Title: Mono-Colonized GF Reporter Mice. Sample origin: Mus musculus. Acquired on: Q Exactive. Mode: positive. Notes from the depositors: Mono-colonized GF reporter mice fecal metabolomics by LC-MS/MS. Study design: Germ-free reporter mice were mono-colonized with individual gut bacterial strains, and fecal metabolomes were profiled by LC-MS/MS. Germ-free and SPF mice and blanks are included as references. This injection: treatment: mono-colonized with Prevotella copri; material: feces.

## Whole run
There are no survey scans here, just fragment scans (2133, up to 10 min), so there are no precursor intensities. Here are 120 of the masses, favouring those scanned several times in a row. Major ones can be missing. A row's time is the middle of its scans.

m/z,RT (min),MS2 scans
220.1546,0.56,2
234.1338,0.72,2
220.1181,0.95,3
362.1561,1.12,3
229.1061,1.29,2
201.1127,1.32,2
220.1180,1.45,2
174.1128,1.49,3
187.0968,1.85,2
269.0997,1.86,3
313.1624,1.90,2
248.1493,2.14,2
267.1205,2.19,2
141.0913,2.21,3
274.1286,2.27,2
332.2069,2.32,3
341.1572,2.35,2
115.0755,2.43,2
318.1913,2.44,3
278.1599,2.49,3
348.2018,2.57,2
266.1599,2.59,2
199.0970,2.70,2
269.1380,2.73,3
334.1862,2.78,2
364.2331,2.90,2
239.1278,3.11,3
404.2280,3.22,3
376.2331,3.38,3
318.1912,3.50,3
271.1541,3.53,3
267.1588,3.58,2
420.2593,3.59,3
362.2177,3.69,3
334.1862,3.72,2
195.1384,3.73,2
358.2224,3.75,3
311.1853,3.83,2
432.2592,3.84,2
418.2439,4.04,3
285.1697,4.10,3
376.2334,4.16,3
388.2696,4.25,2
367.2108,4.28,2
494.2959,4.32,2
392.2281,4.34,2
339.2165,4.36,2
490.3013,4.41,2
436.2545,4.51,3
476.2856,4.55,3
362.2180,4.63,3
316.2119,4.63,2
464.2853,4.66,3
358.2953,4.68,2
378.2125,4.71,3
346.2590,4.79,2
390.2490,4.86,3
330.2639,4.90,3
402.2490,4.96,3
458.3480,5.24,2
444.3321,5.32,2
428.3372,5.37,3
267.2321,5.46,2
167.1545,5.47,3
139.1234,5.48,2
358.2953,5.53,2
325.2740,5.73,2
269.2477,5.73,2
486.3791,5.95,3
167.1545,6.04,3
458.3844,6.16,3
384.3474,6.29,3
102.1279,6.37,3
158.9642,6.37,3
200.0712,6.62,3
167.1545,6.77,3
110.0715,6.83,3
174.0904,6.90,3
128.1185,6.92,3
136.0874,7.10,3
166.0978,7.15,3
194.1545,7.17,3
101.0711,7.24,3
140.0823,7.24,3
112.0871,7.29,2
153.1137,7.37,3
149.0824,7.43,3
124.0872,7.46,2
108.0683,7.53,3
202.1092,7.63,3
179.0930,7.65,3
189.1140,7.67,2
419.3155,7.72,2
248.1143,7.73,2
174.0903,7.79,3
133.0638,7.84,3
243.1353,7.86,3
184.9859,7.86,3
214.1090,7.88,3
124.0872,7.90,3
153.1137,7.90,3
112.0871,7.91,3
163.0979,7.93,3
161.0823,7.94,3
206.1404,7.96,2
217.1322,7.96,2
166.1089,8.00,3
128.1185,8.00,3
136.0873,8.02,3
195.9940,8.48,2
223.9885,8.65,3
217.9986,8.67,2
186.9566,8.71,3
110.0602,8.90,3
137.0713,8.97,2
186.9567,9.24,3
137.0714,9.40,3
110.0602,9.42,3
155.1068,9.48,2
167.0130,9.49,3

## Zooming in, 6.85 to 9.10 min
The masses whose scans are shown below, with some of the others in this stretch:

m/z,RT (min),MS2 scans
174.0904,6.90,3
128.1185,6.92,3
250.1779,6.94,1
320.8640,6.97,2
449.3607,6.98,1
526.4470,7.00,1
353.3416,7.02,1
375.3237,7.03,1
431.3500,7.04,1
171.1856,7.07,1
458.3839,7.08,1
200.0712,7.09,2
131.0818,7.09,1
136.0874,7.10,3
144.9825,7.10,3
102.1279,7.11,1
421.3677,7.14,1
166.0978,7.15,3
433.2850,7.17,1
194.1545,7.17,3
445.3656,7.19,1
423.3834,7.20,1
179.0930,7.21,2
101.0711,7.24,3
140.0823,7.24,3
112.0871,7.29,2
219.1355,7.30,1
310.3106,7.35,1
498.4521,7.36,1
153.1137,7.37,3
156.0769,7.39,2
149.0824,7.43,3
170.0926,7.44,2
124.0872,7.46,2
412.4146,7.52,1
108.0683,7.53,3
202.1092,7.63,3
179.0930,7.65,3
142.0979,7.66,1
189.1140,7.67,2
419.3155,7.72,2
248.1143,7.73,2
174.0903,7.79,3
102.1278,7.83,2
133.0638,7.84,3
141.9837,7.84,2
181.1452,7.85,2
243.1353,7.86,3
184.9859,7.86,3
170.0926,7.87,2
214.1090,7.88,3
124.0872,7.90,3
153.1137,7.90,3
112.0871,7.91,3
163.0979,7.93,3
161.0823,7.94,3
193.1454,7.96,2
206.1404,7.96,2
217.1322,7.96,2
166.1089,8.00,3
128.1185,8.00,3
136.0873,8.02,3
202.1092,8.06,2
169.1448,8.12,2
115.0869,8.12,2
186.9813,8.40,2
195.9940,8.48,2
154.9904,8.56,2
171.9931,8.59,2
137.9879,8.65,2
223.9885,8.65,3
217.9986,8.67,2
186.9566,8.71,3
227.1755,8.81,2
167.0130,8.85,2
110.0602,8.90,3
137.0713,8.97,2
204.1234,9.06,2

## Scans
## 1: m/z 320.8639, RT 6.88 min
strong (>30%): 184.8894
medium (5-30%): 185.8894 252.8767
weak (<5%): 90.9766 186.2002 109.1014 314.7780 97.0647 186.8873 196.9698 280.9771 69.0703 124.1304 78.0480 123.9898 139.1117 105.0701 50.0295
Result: Reads as inorganic or metal-containing ion.

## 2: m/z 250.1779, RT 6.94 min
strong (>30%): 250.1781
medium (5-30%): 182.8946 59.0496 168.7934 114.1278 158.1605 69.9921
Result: Composition C13H25NNaO2+; not identified further. Another ion of the same compound would help confirm this.

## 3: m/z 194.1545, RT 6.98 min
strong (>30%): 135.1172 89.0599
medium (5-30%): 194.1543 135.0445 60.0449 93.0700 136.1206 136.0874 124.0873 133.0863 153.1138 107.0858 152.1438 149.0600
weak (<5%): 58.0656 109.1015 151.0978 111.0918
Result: Ion C12H20NO+, likely [M+H]+ of C12H19NO; structure open. This scan alone may not settle the call.

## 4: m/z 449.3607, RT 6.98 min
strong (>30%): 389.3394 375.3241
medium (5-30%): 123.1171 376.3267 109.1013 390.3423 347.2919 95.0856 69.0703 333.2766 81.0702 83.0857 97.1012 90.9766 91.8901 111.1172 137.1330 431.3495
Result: Losses from the precursor: H2O to 431.3495, C2H4O2 to 389.3394. Ion C26H50NaO4+, likely [M+Na]+ of C26H50O4; structure open. Another ion of the same compound would help confirm this.

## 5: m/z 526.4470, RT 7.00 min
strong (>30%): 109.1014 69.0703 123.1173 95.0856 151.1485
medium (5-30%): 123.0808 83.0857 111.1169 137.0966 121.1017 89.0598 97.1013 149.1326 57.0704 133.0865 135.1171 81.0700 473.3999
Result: Assigned product ions: 123.1173 C9H15+, 109.1014 C8H13+, 69.0703 C5H9+. Ion formula probably C31H60NO5+.

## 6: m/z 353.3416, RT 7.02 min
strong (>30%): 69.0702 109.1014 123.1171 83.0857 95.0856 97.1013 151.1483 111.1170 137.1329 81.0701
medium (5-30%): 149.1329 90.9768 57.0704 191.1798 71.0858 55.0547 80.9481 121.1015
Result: Peaks explained: 123.1171 C9H15+, 109.1014 C8H13+, 97.1013 C7H13+, 95.0856 C7H11+, 83.0857 C6H11+, 69.0702 C5H9+. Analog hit: FA 22:1 | [M+H]+ | delta +14.0157 | +CH2. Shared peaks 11, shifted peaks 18. Likely C23H44O2, observed as [M+H]+. Probably one more CH2 (methylated form or homolog); the site is not known. The formula is firmer than the structure.

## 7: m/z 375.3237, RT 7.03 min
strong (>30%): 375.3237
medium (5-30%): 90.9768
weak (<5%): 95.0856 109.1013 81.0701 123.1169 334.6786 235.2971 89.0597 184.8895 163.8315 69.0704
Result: Appears at about the same time as scan 6, and together they fit one molecule, C23H44O2, as [M+H]+ there and [M+Na]+ here. So this ion is probably C23H44NaO2+.

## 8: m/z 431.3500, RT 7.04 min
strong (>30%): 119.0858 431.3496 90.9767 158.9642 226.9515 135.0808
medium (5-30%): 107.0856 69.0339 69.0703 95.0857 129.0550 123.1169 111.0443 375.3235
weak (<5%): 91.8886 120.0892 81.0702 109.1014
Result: Low-mass fragments fit 135.0808 C9H11O+, 119.0858 C9H11+, 107.0856 C8H11+, 69.0703 C5H9+, 69.0339 C4H5O+. No formula scored well. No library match.

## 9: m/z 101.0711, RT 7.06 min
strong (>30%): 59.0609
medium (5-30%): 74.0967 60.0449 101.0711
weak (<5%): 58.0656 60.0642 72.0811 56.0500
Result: Losses from the precursor: C2H2O to 59.0609. Assigned ions: 60.0449 C2H6NO+, 59.0609 C2H7N2+, 58.0656 C3H8N+. Ion C4H9N2O+, likely [M+H]+ of C4H8N2O; structure open. Likely class: Carboxylic acids and derivatives.
Possible structures for C4H8N2O [M+H]+ (probability): N-(1-aminoethylidene)acetamide, CC(=O)N=C(C)N: 0.20 | N-(methyliminomethyl)acetamide, CN=CNC(C)=O: 0.05 | none of these: 0.75

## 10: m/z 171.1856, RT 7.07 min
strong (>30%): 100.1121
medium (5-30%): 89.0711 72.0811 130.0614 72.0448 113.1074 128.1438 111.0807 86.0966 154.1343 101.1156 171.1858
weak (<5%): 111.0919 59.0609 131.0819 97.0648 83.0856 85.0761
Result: Fragments: 113.1074 C6H13N2+, 100.1121 C6H14N+, 72.0811 C4H10N+. Ion C10H23N2+, likely [M+H]+ of C10H22N2; structure open.

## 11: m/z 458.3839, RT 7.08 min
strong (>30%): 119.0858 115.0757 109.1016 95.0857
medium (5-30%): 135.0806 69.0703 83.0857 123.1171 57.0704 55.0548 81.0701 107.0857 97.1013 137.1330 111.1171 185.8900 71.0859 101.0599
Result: Fragments: 119.0858 C9H11+, 115.0757 C6H11O2+, 109.1016 C8H13+, 95.0857 C7H11+. Ion C26H52NO5+, likely [M+NH4]+ of C26H48O5; structure open.

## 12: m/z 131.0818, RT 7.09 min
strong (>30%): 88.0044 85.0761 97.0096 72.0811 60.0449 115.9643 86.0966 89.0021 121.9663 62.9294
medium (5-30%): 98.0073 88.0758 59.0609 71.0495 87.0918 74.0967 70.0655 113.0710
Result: Losses from the precursor: H2O to 113.0710, HNCO to 88.0758, CO2 to 87.0918, CH2O2 to 85.0761. Fragment formulas: 85.0761 C4H9N2+, 72.0811 C4H10N+. Ion C5H11N2O2+, likely [M+H]+ of C5H10N2O2; structure open. Some main peaks are unassigned, so the spectrum may be mixed.

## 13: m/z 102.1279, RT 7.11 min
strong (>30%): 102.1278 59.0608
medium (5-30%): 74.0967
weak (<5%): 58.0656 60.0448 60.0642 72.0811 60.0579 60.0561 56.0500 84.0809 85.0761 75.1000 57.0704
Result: Losses from the precursor: C2H4 to 74.0967. Composition C6H16N+; not identified further.

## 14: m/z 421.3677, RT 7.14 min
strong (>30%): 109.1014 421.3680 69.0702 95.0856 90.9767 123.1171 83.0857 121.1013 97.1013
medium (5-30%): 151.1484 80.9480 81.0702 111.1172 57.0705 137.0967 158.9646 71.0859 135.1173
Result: Assigned ions: 123.1171 C9H15+, 109.1014 C8H13+, 95.0856 C7H11+, 69.0702 C5H9+. Composition C27H49O3+; not identified further.

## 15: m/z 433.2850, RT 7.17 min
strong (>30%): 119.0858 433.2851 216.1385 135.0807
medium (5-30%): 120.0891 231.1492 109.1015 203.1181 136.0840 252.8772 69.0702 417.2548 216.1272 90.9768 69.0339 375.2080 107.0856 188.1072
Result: [M+H]+ of C28H36N2O2; best candidate, uncertain: CCOc1ccc2c(c1)C(C)=CC(C)(C)N2c1cc(OCC)cc2c1NC(C)(C)C=C2C. This scan alone may not settle the call.
Possible structures for C28H36N2O2 [M+H]+ (probability): CCOc1ccc2c(c1)C(C)=CC(C)(C)N2c1cc(OCC)cc2c1NC(C)(C)C=C2C: 0.69 | none of these: 0.31

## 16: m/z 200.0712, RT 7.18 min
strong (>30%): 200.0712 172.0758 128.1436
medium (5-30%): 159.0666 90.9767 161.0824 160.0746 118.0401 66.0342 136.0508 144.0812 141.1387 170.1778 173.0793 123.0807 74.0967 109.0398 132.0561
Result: Losses from the precursor: CO to 172.0758. Low-mass fragments fit 144.0812 C10H10N+, 66.0342 C4H4N+. No formula scored well. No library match.

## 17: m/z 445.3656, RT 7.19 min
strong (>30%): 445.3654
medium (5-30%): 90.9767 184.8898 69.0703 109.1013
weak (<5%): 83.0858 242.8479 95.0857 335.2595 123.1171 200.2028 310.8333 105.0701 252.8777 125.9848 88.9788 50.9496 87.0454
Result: Composition C27H50NaO3+; not identified further. Another ion of the same compound would help confirm this.

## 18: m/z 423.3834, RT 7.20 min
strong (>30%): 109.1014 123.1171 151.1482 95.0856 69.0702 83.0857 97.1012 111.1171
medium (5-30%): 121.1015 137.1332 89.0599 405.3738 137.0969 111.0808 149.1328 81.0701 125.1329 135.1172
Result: Ion C27H51O3+, likely [M+H]+ of C27H50O3; structure open.

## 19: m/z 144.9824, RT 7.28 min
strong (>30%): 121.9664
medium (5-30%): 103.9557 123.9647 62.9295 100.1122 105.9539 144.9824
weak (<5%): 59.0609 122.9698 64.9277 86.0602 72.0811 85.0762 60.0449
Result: Reads as inorganic or metal-containing ion.

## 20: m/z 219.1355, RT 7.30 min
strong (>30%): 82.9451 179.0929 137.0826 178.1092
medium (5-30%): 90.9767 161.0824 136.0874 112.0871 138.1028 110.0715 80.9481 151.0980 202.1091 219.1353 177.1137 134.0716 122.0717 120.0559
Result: Losses from the precursor: NH3 to 202.1091. Composition C10H15N6+; not identified further. This scan alone may not settle the call.

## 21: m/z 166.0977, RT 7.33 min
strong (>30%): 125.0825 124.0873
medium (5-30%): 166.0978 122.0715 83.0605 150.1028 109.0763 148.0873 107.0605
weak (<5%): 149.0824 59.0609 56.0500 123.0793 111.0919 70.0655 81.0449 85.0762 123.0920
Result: Losses from the precursor: C2H2O to 124.0873. Composition C8H12N3O+; not identified further. This scan alone may not settle the call.

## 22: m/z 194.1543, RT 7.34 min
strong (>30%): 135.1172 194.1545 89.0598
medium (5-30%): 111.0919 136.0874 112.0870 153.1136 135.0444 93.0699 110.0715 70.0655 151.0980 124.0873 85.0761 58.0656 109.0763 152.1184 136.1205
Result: Ion formula probably C12H20NO+. This spectrum alone may not be enough to confirm it.

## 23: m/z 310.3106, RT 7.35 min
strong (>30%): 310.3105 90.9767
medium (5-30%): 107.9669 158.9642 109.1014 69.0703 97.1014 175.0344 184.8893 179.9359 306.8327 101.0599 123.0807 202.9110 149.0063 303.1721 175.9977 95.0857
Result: Ion formula probably C20H40NO+. This scan alone may not settle the call.

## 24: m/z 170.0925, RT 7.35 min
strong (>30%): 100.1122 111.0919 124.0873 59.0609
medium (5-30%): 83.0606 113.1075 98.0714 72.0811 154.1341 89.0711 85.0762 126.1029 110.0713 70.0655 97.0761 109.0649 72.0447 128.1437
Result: Losses from the precursor: CO2 to 126.1029, CH2O2 to 124.0873, C2H4O2 to 110.0713. Fragments: 124.0873 C6H10N3+, 111.0919 C6H11N2+, 98.0714 C4H8N3+, 83.0606 C4H7N2+, 72.0811 C4H10N+, 59.0609 C2H7N2+. Ion C7H12N3O2+, likely [M+H]+ of C7H11N3O2; structure open.
Possible structures (probability): 1-Methyl-L-histidine, Cn1cnc(CC(N)C(=O)O)c1 as [M+H]+: 0.06 | 3-methylhistidine, C[n+]1c[nH]cc1CC(N)C(=O)O as [M+H]+: 0.06 | 2-(1H-imidazol-5-ylmethylamino)propanoic acid, CC(NCc1cnc[nH]1)C(=O)O as [M+H]+: 0.04 | none of these: 0.84

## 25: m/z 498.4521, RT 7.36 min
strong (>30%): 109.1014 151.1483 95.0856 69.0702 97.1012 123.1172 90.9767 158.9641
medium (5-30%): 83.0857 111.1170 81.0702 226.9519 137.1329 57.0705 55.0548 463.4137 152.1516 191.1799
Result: Peaks explained: 151.1483 C11H19+, 109.1014 C8H13+, 95.0856 C7H11+, 69.0702 C5H9+. Ion formula probably C30H60NO4+.

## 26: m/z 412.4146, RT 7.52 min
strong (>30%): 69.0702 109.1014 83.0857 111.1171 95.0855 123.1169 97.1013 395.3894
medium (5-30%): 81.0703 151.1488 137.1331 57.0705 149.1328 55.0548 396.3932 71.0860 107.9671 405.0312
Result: Assigned product ions: 111.1171 C8H15+, 109.1014 C8H13+, 83.0857 C6H11+, 69.0702 C5H9+. Ion C26H54NO2+, likely [M+NH4]+ of C26H50O2; structure open.

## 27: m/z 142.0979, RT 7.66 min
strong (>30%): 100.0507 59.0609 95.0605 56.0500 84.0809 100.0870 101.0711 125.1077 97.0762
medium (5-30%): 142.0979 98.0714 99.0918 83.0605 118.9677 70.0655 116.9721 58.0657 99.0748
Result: Fragment formulas: 100.0507 C3H6N3O+, 59.0609 C2H7N2+. Composition C6H12N3O+; not identified further.

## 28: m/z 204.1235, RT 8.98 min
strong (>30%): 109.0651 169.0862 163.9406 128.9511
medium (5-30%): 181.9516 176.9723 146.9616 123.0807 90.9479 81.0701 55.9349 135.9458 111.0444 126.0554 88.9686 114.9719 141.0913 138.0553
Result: Losses from the precursor: H2O + NH3 to 169.0862. Assigned ions: 169.0862 C9H13O3+, 111.0444 C6H7O2+, 109.0651 C7H9O+, 81.0701 C6H9+. Ion C9H18NO4+, likely [M+NH4]+ of C9H14O4; structure open. Some main peaks are unassigned, so the spectrum may be mixed.

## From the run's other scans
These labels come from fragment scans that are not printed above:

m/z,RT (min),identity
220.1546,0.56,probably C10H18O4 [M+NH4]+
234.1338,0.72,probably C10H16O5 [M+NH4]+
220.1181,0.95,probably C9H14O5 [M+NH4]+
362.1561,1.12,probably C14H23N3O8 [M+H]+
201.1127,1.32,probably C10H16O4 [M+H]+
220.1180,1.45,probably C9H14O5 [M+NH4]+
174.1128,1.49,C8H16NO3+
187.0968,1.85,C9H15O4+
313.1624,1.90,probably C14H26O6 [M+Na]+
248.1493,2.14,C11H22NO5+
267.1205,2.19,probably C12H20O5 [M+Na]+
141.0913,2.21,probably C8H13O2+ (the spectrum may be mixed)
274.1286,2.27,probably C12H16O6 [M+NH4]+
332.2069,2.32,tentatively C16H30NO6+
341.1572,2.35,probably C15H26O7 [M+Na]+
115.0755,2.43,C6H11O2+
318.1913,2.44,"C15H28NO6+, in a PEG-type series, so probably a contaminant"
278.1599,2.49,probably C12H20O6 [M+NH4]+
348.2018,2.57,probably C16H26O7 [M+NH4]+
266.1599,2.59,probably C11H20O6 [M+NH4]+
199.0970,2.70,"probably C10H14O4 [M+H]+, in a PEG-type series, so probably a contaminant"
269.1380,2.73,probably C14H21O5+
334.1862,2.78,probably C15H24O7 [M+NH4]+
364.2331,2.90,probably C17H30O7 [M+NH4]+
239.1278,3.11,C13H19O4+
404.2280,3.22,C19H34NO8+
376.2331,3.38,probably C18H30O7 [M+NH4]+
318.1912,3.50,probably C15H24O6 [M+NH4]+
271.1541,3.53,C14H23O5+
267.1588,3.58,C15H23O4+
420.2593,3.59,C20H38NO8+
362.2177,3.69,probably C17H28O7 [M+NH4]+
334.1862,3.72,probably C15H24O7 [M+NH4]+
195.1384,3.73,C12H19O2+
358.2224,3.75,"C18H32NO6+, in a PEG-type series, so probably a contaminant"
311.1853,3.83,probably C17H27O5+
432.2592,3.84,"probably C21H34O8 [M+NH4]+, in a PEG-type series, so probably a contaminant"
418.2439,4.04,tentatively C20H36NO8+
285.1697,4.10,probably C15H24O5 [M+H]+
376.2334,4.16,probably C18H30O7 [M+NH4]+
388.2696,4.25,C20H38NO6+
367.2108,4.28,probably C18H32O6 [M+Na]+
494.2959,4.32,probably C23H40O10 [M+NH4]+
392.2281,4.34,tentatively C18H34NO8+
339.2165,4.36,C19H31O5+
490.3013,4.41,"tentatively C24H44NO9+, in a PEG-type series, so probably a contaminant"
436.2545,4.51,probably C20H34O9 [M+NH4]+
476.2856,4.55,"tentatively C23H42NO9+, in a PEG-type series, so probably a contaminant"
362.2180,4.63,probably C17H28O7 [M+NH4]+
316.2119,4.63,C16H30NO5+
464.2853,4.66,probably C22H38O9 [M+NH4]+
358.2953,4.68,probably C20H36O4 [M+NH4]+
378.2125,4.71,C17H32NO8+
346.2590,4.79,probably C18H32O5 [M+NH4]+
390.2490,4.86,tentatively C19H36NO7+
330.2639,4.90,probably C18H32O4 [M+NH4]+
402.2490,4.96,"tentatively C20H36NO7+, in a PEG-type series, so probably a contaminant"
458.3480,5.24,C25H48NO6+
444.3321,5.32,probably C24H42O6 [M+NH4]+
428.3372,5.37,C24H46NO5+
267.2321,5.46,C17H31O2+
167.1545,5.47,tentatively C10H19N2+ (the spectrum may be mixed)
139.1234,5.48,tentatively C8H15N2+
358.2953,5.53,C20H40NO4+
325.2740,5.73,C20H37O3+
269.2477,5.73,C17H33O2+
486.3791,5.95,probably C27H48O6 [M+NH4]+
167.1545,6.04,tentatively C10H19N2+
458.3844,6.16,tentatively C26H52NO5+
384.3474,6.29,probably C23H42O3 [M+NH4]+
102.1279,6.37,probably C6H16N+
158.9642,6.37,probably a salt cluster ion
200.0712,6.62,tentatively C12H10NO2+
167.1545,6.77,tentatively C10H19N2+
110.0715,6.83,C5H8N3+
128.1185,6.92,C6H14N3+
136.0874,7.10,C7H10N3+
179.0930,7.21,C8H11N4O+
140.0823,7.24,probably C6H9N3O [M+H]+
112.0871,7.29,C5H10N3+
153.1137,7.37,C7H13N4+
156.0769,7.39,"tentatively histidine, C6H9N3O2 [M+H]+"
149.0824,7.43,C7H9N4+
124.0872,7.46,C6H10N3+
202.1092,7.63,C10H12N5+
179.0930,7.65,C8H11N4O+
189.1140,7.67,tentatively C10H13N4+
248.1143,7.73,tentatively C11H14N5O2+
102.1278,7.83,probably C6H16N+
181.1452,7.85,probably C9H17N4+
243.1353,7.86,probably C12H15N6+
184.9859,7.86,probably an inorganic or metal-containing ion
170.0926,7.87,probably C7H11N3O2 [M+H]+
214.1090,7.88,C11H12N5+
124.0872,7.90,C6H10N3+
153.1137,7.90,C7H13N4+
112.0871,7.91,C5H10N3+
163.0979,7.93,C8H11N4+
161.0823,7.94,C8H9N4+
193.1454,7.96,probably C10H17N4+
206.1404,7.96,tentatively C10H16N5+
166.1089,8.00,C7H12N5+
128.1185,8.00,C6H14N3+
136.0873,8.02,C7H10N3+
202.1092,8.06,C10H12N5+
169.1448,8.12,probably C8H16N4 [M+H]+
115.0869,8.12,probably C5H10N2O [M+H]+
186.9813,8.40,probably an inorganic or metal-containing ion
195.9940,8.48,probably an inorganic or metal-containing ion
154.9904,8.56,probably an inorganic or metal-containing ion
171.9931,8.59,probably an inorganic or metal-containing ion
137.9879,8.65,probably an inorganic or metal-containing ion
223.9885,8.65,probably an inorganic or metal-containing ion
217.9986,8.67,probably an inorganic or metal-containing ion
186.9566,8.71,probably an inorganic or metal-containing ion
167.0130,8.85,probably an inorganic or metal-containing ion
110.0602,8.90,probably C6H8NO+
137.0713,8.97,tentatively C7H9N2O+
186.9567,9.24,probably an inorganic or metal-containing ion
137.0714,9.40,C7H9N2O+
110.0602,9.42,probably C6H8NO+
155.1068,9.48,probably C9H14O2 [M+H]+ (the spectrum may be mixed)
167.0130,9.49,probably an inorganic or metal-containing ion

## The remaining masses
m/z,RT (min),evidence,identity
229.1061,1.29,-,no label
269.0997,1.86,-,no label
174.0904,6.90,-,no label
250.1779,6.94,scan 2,probably C13H25NNaO2+
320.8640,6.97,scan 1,probably an inorganic or metal-containing ion
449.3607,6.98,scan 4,probably C26H50O4 [M+Na]+
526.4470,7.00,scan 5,tentatively C31H60NO5+
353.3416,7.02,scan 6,probably C23H44O2 [M+H]+
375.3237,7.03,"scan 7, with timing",probably [M+Na]+ of the molecule that gives 353.3416 (C23H44O2)
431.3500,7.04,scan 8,no label
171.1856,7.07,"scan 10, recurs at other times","probably C10H22N2 [M+H]+ (perhaps background, or a peak's tail)"
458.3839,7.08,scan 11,probably C26H48O5 [M+NH4]+
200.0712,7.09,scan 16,no label
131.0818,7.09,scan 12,probably C5H10N2O2 [M+H]+ (the spectrum may be mixed)
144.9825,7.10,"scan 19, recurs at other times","probably an inorganic or metal-containing ion (perhaps background, or a peak's tail)"
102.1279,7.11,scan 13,probably C6H16N+
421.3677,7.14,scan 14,C27H49O3+
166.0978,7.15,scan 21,probably C8H12N3O+
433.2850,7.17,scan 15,"tentatively CCOc1ccc2c(c1)C(C)=CC(C)(C)N2c1cc(OCC)cc2c1NC(C)(C)C=C2C, C28H36N2O2 [M+H]+, usually a lab contaminant"
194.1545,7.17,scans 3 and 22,probably C12H19NO [M+H]+
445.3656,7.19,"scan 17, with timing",probably [M+Na]+ of the molecule that gives 423.3834 (C27H50O3)
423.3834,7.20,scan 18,probably C27H50O3 [M+H]+
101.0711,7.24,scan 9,probably C4H8N2O [M+H]+
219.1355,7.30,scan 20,probably C10H15N6+
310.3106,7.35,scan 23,tentatively C20H40NO+
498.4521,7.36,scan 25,tentatively C30H60NO4+
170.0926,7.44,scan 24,probably C7H11N3O2 [M+H]+
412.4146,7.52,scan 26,probably C26H50O2 [M+NH4]+
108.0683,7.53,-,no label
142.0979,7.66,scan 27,C6H12N3O+
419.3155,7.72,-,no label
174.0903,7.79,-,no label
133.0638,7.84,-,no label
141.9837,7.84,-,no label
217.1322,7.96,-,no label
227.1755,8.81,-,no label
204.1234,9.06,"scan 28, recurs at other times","probably C9H14O4 [M+NH4]+ (the spectrum may be mixed) (perhaps background, or a peak's tail)"

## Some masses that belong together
- At 7.02 min, 2 masses probably come from one molecule, C23H44O2: 353.3416 [M+H]+ and 375.3237 [M+Na]+.
- At 7.20 min, 2 masses probably come from one molecule, C27H50O3: 423.3834 [M+H]+ and 445.3656 [M+Na]+.